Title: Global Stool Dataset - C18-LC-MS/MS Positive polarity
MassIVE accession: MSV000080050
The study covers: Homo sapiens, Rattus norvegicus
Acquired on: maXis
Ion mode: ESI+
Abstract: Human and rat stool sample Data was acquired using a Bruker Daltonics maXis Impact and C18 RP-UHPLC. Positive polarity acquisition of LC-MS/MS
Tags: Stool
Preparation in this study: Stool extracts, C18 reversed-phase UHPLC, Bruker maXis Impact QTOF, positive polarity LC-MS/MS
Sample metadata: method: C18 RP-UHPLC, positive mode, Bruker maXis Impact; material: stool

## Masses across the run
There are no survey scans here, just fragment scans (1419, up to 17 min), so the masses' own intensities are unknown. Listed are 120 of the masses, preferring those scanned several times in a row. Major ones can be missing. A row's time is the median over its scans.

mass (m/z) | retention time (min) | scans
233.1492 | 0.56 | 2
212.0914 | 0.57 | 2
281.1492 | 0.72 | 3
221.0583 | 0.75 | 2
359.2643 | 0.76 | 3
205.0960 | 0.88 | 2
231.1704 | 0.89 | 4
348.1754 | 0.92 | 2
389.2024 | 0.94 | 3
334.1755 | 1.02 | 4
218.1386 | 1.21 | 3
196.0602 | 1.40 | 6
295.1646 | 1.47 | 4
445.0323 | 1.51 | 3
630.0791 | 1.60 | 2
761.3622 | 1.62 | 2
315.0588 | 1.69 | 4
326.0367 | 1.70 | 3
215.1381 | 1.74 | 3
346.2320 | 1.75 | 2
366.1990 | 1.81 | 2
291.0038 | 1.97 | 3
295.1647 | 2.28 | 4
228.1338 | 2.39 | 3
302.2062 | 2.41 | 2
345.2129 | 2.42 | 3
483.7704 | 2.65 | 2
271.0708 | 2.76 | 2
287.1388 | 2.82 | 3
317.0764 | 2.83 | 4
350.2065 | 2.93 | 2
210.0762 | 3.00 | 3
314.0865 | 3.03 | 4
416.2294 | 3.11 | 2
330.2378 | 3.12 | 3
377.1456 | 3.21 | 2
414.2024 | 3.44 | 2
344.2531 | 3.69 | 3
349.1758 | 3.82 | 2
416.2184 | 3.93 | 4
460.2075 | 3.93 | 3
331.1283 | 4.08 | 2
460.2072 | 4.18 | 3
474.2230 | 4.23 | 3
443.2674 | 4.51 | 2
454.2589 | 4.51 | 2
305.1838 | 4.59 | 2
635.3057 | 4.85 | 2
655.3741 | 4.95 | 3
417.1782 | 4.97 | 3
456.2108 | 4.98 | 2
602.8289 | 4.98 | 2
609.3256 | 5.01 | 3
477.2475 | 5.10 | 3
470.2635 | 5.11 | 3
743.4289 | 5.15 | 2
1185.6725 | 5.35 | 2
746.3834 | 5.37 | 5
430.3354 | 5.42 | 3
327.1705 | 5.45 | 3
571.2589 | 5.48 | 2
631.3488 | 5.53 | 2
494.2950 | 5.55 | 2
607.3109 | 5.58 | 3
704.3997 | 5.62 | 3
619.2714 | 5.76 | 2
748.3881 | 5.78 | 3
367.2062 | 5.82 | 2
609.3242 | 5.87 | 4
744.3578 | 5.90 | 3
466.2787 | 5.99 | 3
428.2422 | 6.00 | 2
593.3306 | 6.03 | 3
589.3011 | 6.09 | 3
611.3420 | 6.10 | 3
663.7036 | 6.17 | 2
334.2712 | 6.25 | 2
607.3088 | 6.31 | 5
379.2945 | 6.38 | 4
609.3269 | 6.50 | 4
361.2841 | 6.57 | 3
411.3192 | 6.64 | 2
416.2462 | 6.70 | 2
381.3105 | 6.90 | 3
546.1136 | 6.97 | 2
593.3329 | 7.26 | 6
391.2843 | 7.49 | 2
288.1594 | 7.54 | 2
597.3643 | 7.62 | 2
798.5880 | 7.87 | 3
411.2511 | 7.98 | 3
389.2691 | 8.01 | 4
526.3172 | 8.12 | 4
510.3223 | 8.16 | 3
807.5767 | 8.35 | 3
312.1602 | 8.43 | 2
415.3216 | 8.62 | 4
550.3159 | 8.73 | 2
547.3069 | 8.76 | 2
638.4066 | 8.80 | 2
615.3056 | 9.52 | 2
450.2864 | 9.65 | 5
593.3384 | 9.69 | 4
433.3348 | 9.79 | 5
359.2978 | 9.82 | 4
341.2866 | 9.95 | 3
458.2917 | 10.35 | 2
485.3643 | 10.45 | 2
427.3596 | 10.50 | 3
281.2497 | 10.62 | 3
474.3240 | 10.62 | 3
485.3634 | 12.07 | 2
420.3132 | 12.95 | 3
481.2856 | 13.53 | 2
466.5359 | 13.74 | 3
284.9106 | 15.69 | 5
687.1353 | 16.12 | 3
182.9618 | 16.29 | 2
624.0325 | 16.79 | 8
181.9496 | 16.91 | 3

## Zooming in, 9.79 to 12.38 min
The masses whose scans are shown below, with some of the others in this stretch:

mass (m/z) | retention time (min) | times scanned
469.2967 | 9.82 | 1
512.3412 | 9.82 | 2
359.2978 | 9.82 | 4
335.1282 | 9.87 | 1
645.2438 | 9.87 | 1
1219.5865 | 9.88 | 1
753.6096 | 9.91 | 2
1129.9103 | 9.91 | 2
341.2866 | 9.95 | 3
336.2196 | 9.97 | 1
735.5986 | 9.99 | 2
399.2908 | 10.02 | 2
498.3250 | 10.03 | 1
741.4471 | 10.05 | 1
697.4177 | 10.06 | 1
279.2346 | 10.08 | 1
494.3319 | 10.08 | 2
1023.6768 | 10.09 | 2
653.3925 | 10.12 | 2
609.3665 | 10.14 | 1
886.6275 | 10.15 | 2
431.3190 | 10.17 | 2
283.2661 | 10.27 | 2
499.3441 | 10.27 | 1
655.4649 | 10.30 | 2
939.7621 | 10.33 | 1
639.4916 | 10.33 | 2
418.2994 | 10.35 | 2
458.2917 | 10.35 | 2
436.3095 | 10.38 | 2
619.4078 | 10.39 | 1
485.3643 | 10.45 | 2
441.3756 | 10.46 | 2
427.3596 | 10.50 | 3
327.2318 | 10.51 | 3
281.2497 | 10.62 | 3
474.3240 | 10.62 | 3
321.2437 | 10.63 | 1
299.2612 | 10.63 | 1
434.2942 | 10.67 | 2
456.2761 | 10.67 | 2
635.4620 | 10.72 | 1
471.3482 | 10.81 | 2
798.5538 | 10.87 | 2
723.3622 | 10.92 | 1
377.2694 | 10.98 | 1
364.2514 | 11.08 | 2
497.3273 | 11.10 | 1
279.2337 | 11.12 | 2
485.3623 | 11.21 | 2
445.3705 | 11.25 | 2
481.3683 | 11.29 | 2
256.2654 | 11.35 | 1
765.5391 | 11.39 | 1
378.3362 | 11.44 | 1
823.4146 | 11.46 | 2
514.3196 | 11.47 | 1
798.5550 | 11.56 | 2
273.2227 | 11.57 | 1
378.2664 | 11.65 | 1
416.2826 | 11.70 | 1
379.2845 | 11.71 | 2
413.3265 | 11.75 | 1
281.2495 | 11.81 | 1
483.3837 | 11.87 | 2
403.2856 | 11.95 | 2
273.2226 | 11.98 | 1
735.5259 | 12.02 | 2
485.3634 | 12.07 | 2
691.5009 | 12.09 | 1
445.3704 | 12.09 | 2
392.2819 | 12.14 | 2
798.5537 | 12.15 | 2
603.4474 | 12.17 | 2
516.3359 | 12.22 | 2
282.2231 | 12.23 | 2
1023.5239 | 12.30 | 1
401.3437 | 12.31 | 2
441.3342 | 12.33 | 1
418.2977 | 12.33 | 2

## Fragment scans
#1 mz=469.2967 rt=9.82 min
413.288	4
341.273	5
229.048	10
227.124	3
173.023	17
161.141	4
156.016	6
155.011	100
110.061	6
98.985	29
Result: A weak lead: LPG O-16:1, C22H45O8P, [M+H]+. Confidence 0.65.
Annotated peaks: 98.985: H4O4P+

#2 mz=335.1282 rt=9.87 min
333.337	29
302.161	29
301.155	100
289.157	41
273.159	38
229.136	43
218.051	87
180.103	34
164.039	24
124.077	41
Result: Low-mass fragments fit 124.077 C7H10NO+.

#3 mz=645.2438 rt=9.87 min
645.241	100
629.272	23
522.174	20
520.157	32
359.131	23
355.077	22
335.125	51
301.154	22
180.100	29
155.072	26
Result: Unknown.

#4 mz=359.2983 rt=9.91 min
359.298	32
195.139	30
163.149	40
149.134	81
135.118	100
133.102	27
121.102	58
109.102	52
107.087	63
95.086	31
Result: [M+H-H2O]+ of C24H40O3; best candidate, uncertain: Lithocholic acid, CC(CCC(=O)O)C1CCC2C3CCC4CC(O)CCC4(C)C3CCC12C. Confidence 0.59.
Annotated peaks: 95.086: C7H11+; 107.087: C8H11+; 109.102: C8H13+; 121.102: C9H13+; 133.102: C10H13+; 135.118: C10H15+; 149.134: C11H17+; 163.149: C12H19+; 195.139: C12H19O2+; 359.298: precursor
Possible structures for C24H40O3 [M+H-H2O]+ (probability): 0.59 Lithocholic acid, CC(CCC(=O)O)C1CCC2C3CCC4CC(O)CCC4(C)C3CCC12C; 0.04 CC(CCC(=O)O)C1CCC2C3CCC4CCCC(O)C4(C)C3CCC12C; 0.03 7alpha-Hydroxy-5beta-cholan-24-oic Acid, CC(CCC(=O)O)C1CCC2C3C(O)CC4CCCCC4(C)C3CCC12C; 0.34 something else

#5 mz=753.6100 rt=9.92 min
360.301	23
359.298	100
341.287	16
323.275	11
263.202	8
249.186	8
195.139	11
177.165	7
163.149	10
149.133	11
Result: Comes out with scan 4, and the two masses fit one molecule, C24H40O3, as [M+H-H2O]+ there and [2M+H]+ here. That would make the ion C48H81O6+.

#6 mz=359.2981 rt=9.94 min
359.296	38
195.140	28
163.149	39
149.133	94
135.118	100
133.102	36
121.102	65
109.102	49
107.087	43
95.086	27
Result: [M+H-H2O]+ of C24H40O3; best candidate, uncertain: Lithocholic acid, CC(CCC(=O)O)C1CCC2C3CCC4CC(O)CCC4(C)C3CCC12C. Confidence 0.59.
Annotated peaks: 95.086: C7H11+; 107.087: C8H11+; 109.102: C8H13+; 121.102: C9H13+; 133.102: C10H13+; 135.118: C10H15+; 149.133: C11H17+; 163.149: C12H19+; 359.296: precursor
Possible structures for C24H40O3 [M+H-H2O]+ (probability): 0.59 Lithocholic acid, CC(CCC(=O)O)C1CCC2C3CCC4CC(O)CCC4(C)C3CCC12C; 0.04 CC(CCC(=O)O)C1CCC2C3CCC4CCCC(O)C4(C)C3CCC12C; 0.03 7alpha-Hydroxy-5beta-cholan-24-oic Acid, CC(CCC(=O)O)C1CCC2C3C(O)CC4CCCCC4(C)C3CCC12C; 0.34 something else

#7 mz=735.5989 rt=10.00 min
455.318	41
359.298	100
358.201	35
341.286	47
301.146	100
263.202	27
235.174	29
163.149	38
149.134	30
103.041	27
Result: Best ion formula, uncertain: C48H79O5+. A better scan would help confirm this. Some main peaks are unassigned, so the spectrum may be mixed.

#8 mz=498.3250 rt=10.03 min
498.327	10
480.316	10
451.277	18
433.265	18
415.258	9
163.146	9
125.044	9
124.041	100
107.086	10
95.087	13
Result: Best ion formula, uncertain: C27H48NO5S+. Confidence 0.80.
Annotated peaks: 95.087: C7H11+; 107.086: C8H11+; 124.041: C3H10NO2S+; 163.146: C12H19+; 480.316: C27H46NO4S+ (loss of H2O); 498.327: precursor
Possible structures (probability): 0.20 CC(CCC(=O)NCCS(C)(=O)=O)C1CCC2C3C(O)CC4CC(O)CCC4(C)C3CCC12C as [M+H]+; 0.12 CC(CCC(=O)NCCS(C)(=O)=O)C1CCC2C3CCC4CC(O)CCC4(C)C3CC(O)C12C as [M+H]+; 0.04 CC(CCCC(C)(C)O)C1CCC2C(=CC3C4=C(CS3(=O)=O)C(O)CC(O)C4)CCCC21C as [M+NH4]+; 0.64 something else

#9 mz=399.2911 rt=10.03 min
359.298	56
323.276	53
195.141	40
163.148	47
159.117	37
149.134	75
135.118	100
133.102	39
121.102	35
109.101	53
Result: Likely Lithocholic acid, CC(CCC(=O)O)C1CCC2C3CCC4CC(O)CCC4(C)C3CCC12C or a close isomer (C24H40O3, [M+Na]+). A better scan would help confirm this. Confidence 0.83.
Annotated peaks: 109.101: C8H13+; 121.102: C9H13+; 133.102: C10H13+; 135.118: C10H15+; 149.134: C11H17+; 159.117: C12H15+; 163.148: C12H19+
Possible structures for C24H40O3 [M+Na]+ (probability): 0.46 Lithocholic acid, CC(CCC(=O)O)C1CCC2C3CCC4CC(O)CCC4(C)C3CCC12C; 0.09 CC(CCC(=O)O)C1CCC2C3CCC4CCCCC4(C)C3C(O)CC12C; 0.08 7alpha-Hydroxy-5beta-cholan-24-oic Acid, CC(CCC(=O)O)C1CCC2C3C(O)CC4CCCCC4(C)C3CCC12C; 0.04 CC(CCC(=O)O)C1CCC2C3CC(O)C4CCCCC4(C)C3CCC12C; 0.03 CC(CCC(=O)O)C1CCC2C3CCC4CC(O)CCC4C3CCCC12C; 0.30 something else

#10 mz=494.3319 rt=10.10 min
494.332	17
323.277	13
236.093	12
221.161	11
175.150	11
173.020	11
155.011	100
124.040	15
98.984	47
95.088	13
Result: Best ion formula, uncertain: C28H48NO4S+. A better scan would help confirm this. Confidence 0.76.
Annotated peaks: 124.040: C6H6NO2+; 175.150: C10H23S+; 323.277: C21H39S+; 494.332: precursor

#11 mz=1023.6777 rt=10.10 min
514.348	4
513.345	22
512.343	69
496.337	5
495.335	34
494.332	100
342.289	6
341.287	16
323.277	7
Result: Best ion formula, uncertain: C62H91N2O10+. Confidence 0.90. Likely class: Steroids and steroid derivatives.
Annotated peaks: 494.332: C24H48NO9+; 512.343: C24H50NO10+

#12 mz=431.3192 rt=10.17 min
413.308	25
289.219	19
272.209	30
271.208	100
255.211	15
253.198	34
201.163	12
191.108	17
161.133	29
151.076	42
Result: C27H43O4+; most likely C27H42O4 as [M+H]+. No structure assigned. Confidence 0.86.
Annotated peaks: 151.076: C9H11O2+; 161.133: C12H17+; 191.108: C12H15O2+; 201.163: C15H21+; 255.211: C19H27+; 271.208: C19H27O+; 289.219: C19H29O2+; 413.308: C27H41O3+ (loss of H2O)
Possible structures for C27H42O4 [M+H]+ (probability): 0.12 1beta-Hydroxycrabbogenin, C=C1CCC2(OC1)OC1CC3C4CCC5CC(O)CC(O)C5(C)C4CCC3(C)C1C2C; 0.05 CC1C2C(CC3C4CCC5CC(O)CCC5(C)C4C=CC32C)OC12CCC(C)(O)CO2; 0.04 Nuatigenin, CC1C2C(CC3C4CC=C5CC(O)CCC5(C)C4CCC32C)OC12CCC(C)(CO)O2; 0.79 something else

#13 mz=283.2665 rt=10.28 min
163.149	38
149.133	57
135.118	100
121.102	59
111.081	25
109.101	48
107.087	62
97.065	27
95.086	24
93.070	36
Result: Low-mass fragments fit 109.101 C8H13+, 95.086 C7H11+.

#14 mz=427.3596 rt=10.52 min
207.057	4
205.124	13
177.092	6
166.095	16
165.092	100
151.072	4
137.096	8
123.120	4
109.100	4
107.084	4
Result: C29H47O2+; most likely C29H46O2 as [M+H]+. No structure assigned. Confidence 0.70. Likely class: Prenol lipids.
Annotated peaks: 107.084: C8H11+; 137.096: C9H13O+; 165.092: C10H13O2+; 177.092: C11H13O2+

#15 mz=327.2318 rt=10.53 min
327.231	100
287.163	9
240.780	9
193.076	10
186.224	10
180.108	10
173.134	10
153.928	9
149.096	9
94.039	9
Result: Best ion formula, uncertain: C20H32NaO2+. A better scan would help confirm this.

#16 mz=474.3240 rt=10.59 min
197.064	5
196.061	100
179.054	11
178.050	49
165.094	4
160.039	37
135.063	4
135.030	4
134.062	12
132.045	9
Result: Ranked ion formulas (unconfirmed): C25H48NO5S+ 0.53. The first would be C25H47NO5S as [M+H]+. Assuming C25H48NO5S+: fragments: 196.061 C9H10NO4+, 178.050 C9H8NO3+, 160.039 C9H6NO2+, 135.030 C4H7O5+, 134.062 C5H12NOS+, 132.045 C8H6NO+.

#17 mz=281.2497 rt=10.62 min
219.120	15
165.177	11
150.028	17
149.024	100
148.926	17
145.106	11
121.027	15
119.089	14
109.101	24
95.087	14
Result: The ion is C18H33O2+. A better scan would help confirm this. Some main peaks are unassigned, so the spectrum may be mixed.

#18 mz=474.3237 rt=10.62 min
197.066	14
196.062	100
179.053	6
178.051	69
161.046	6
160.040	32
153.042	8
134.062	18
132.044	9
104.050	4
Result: Ranked ion formulas (unconfirmed): C25H48NO5S+ 0.31; C28H44NO5+ 0.16.

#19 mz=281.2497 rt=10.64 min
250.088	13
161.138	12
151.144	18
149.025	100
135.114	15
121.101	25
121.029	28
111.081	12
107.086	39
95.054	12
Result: The ion is C18H33O2+. A better scan would help confirm this. Some main peaks are unassigned, so the spectrum may be mixed.

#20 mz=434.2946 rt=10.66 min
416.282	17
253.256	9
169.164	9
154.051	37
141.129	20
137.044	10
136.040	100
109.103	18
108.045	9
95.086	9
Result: The ion is C25H40NO5+. A better scan would help confirm this. Confidence 0.95.
Annotated peaks: 95.086: C7H11+; 141.129: C9H17O+; 154.051: C7H8NO3+; 416.282: C25H38NO4+ (loss of H2O)

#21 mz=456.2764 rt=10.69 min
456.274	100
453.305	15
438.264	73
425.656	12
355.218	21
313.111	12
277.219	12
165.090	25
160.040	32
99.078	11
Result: Best ion formula, uncertain: C25H39NNaO5+. This ion alone may not settle the call. Confidence 0.80.
Annotated peaks: 160.040: C9H6NO2+; 165.090: C10H13O2+; 438.264: C25H37NNaO4+ (loss of H2O); 456.274: precursor

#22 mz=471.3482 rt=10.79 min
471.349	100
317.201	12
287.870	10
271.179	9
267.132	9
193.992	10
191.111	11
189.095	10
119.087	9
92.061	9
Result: Best ion formula, uncertain: C30H47O4+. A better scan would help confirm this.

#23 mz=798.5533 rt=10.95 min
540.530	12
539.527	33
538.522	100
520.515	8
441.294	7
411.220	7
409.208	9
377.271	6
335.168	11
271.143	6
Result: A weak lead: PI-Cer 34:0;O3, C40H80NO12P, [M+H]+. Confidence 0.58.
Annotated peaks: 271.143: C14H24O3P+; 335.168: C15H27O8+; 441.294: C21H46O7P+

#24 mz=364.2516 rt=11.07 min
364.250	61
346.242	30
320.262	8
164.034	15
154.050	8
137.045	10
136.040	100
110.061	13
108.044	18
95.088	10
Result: C21H34NO4+; most likely C21H33NO4 as [M+H]+. No structure assigned. A better scan would help confirm this. Confidence 0.76.
Annotated peaks: 108.044: C6H6NO+; 110.061: C6H8NO+; 136.040: C7H6NO2+; 154.050: C7H8NO3+; 164.034: C8H6NO3+; 364.250: precursor

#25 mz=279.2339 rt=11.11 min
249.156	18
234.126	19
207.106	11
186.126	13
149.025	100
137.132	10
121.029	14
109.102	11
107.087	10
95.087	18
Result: The ion is C18H31O2+. A better scan would help confirm this. Some main peaks are unassigned, so the spectrum may be mixed.

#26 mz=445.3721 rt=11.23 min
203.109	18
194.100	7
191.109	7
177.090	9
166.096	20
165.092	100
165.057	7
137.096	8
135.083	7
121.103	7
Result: Best ion formula, uncertain: C29H49O3+. A better scan would help confirm this. Confidence 0.77.
Annotated peaks: 137.096: C9H13O+; 165.092: C10H13O2+; 177.090: C11H13O2+

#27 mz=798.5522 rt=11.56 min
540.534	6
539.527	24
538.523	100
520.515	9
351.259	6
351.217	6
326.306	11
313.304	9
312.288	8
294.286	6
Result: A weak lead: PI-Cer 34:0;O3, C40H80NO12P, [M+H]+. Confidence 0.56.
Annotated peaks: 312.288: C19H38NO2+; 326.306: C20H40NO2+; 351.217: C20H31O5+; 540.534: C34H70NO3+

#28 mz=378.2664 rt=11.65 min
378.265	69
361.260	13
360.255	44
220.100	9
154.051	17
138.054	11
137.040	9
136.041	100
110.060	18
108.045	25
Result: Best ion formula, uncertain: C22H36NO4+. Confidence 0.57.
Annotated peaks: 108.045: C6H6NO+; 110.060: C6H8NO+; 136.041: C7H6NO2+; 138.054: C7H8NO2+; 154.051: C7H8NO3+; 360.255: C22H34NO3+ (loss of H2O); 378.265: precursor

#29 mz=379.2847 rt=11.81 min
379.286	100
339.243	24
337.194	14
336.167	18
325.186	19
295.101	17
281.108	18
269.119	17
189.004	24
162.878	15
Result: Best ion formula, uncertain: C23H39O4+. A better scan would help confirm this. Some main peaks are unassigned, so the spectrum may be mixed.

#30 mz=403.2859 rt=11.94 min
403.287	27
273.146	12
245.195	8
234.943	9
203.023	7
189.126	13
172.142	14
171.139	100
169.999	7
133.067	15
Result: Best ion formula, uncertain: C25H39O4+. A better scan would help confirm this. Confidence 0.77.
Annotated peaks: 171.139: C10H19O2+; 189.126: C13H17O+; 273.146: C17H21O3+; 403.287: precursor

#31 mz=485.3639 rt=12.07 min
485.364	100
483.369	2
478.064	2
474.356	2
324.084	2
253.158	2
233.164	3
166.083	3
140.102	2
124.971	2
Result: Best ion formula, uncertain: C29H50NaO4+. This ion alone may not settle the call.

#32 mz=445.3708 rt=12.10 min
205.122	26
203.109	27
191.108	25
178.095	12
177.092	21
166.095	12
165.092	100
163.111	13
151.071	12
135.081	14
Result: C29H49O3+; most likely C29H48O3 as [M+H]+. No structure assigned. A better scan would help confirm this. Confidence 0.79.
Annotated peaks: 135.081: C9H11O+; 163.111: C11H15O+; 165.092: C10H13O2+; 177.092: C11H13O2+; 191.108: C12H15O2+; 205.122: C13H17O2+
Possible structures for C29H48O3 [M+H]+ (probability): 0.07 Cc1c(C)c2c(c(C)c1O)CC(=O)C(C)(CCCC(C)CCCC(C)CCCC(C)C)O2; 0.06 Cc1c(C)c2c(c(C)c1O)CCC(C)(CCCC(C)CCCC(C)CCCC1(C)CO1)O2 (in silico); 0.03 Cc1c(C)c2c(c(C=O)c1O)CCC(C)(CCCC(C)CCCC(C)CCCC(C)C)O2; 0.84 something else

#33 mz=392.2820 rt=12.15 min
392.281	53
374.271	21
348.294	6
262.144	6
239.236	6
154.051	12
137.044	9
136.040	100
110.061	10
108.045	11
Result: Likely 5-(hexadecanoylamino)-2-hydroxybenzoic acid, CCCCCCCCCCCCCCCC(=O)Nc1ccc(O)c(C(=O)O)c1 or a close isomer (C23H37NO4, [M+H]+). Confidence 0.73.
Annotated peaks: 108.045: C6H6NO+; 110.061: C6H8NO+; 136.040: C7H6NO2+; 154.051: C7H8NO3+; 239.236: C16H31O+; 262.144: C15H20NO3+; 374.271: C23H36NO3+ (loss of H2O); 392.281: precursor

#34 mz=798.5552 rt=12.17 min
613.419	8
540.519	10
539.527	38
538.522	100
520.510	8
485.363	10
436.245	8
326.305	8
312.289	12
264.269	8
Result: A weak lead: PI-Cer 34:0;O3, C40H80NO12P, [M+H]+. Confidence 0.58.
Annotated peaks: 264.269: C18H34N+; 312.289: C19H38NO2+; 326.305: C20H40NO2+; 485.363: C24H54O7P+; 520.510: C34H66NO2+; 538.522: C34H68NO3+; 540.519: C37H66NO+

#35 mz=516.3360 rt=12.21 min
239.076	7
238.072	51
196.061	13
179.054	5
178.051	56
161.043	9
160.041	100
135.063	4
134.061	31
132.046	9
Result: Ranked ion formulas (unconfirmed): C27H50NO6S+ 0.34.

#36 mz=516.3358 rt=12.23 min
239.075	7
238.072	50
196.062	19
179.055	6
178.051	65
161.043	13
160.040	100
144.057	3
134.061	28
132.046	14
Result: Ranked ion formulas (unconfirmed): C27H50NO6S+ 0.33.

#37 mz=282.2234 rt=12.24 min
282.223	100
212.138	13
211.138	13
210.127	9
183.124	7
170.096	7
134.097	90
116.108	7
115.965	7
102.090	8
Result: [M+H]+ of C20H27N; best candidate, uncertain: DBDPA, CC(C)(C)c1ccc(Nc2ccc(C(C)(C)C)cc2)cc1. Confidence 0.51.
Annotated peaks: 134.097: C9H12N+; 170.096: C12H12N+; 210.127: C15H16N+ (loss of C5H12); 282.223: precursor
Possible structures for C20H27N [M+H]+ (probability): 0.51 DBDPA, CC(C)(C)c1ccc(Nc2ccc(C(C)(C)C)cc2)cc1; 0.13 N-phenyl-4-(2,4,4-trimethylpentan-2-yl)aniline, CC(C)(C)CC(C)(C)c1ccc(Nc2ccccc2)cc1; 0.36 something else

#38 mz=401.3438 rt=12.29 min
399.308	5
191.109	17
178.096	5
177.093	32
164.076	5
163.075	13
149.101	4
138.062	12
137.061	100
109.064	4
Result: The ion is C27H45O2+. A better scan would help confirm this. Confidence 0.97.
Annotated peaks: 137.061: C8H9O2+; 163.075: C10H11O2+

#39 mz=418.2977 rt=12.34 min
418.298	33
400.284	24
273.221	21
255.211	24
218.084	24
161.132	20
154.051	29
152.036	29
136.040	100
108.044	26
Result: Best ion formula, uncertain: C25H40NO4+. A better scan would help confirm this. Confidence 0.82.
Annotated peaks: 108.044: C6H6NO+; 136.040: C7H6NO2+; 152.036: C7H6NO3+; 154.051: C7H8NO3+; 161.132: C12H17+; 255.211: C19H27+; 273.221: C19H29O+; 400.284: C25H38NO3+ (loss of H2O); 418.298: precursor

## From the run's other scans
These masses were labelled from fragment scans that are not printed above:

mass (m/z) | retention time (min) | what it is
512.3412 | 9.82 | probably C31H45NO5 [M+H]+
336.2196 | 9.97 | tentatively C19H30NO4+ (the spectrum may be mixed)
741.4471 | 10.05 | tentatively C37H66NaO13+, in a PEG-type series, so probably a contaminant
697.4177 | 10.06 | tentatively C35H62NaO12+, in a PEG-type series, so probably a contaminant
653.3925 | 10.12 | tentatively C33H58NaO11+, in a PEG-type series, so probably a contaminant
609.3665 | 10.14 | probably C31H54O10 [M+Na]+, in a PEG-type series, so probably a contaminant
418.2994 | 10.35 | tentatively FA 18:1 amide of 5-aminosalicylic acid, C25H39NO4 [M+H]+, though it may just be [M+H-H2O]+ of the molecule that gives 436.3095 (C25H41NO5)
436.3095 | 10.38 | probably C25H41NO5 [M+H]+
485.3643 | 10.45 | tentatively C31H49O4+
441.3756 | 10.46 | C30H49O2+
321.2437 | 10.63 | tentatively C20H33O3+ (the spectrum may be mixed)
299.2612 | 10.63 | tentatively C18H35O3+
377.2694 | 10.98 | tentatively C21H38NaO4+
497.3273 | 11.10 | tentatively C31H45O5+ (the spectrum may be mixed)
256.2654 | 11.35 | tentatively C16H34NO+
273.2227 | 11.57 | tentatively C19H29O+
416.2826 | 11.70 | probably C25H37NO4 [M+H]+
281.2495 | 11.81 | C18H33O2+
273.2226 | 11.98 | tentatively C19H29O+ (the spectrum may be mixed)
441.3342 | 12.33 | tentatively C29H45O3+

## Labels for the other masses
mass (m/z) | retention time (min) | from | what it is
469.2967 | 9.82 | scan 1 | tentatively LPG O-16:1, C22H45O8P [M+H]+
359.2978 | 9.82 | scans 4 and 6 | tentatively Lithocholic acid, C24H40O3 [M+H-H2O]+
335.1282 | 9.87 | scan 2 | unlabelled
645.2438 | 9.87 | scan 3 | unlabelled
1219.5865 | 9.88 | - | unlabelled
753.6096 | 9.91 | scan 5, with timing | probably [2M+H]+ of the molecule that gives 359.2978 (tentatively Lithocholic acid)
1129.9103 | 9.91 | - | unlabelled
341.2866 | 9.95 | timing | probably [M+H-2H2O]+ of the molecule that gives 399.2908 (likely Lithocholic acid or an isomer)
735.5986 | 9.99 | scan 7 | tentatively C48H79O5+ (the spectrum may be mixed)
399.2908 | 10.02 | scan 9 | likely Lithocholic acid or an isomer, C24H40O3 [M+Na]+
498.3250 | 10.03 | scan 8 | tentatively C27H48NO5S+
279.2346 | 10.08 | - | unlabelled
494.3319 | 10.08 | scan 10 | tentatively C28H48NO4S+
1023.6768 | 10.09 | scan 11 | tentatively C62H91N2O10+
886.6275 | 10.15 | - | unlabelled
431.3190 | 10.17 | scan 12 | probably C27H42O4 [M+H]+
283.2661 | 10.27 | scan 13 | unlabelled
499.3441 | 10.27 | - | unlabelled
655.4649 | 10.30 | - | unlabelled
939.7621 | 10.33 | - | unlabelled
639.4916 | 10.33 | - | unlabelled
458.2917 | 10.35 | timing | probably [M+Na]+ of the molecule that gives 436.3095 (C25H41NO5)
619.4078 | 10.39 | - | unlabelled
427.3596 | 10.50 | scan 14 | probably C29H46O2 [M+H]+
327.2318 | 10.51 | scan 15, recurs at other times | tentatively C20H32NaO2+ (perhaps background, or a peak's tail)
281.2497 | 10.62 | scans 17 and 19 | probably C18H33O2+ (the spectrum may be mixed)
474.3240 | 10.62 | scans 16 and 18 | unlabelled
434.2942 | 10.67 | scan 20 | probably C25H40NO5+
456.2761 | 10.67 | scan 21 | tentatively C25H39NNaO5+
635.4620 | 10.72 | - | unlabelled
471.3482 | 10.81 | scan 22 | tentatively C30H47O4+
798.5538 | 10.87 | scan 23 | tentatively PI-Cer 34:0;O3, C40H80NO12P [M+H]+
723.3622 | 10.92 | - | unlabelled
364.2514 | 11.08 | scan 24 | probably C21H33NO4 [M+H]+
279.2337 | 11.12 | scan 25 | probably C18H31O2+ (the spectrum may be mixed)
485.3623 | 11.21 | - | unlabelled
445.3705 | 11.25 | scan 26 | tentatively C29H49O3+
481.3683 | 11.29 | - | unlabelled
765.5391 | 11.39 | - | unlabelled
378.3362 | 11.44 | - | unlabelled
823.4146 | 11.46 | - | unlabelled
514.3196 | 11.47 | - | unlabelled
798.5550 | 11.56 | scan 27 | tentatively PI-Cer 34:0;O3, C40H80NO12P [M+H]+
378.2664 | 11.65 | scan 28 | tentatively C22H36NO4+
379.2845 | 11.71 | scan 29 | tentatively C23H39O4+ (the spectrum may be mixed)
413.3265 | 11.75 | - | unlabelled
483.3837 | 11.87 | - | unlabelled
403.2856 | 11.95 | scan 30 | tentatively C25H39O4+
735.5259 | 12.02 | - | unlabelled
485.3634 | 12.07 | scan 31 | tentatively C29H50NaO4+
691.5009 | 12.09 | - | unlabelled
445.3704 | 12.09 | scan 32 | probably C29H48O3 [M+H]+
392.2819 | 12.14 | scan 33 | likely 5-(hexadecanoylamino)-2-hydroxybenzoic acid or an isomer, C23H37NO4 [M+H]+
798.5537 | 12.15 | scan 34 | tentatively PI-Cer 34:0;O3, C40H80NO12P [M+H]+
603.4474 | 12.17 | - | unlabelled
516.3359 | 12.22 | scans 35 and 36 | unlabelled
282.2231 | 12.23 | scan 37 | tentatively DBDPA, C20H27N [M+H]+, usually a lab contaminant
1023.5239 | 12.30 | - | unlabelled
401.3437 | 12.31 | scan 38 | probably C27H45O2+
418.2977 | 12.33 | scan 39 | tentatively C25H40NO4+

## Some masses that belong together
- At 9.82 min, 2 masses probably come from one molecule, tentatively Lithocholic acid (C24H40O3): 359.2978 [M+H-H2O]+ and 753.6096 [2M+H]+.
- At 10.02 min, 2 masses probably come from one molecule, likely Lithocholic acid or an isomer (C24H40O3): 399.2908 [M+Na]+ and 341.2866 [M+H-2H2O]+.
- At 10.38 min, 2 masses probably come from one molecule, C25H41NO5: 436.3095 [M+H]+ and 458.2917 [M+Na]+.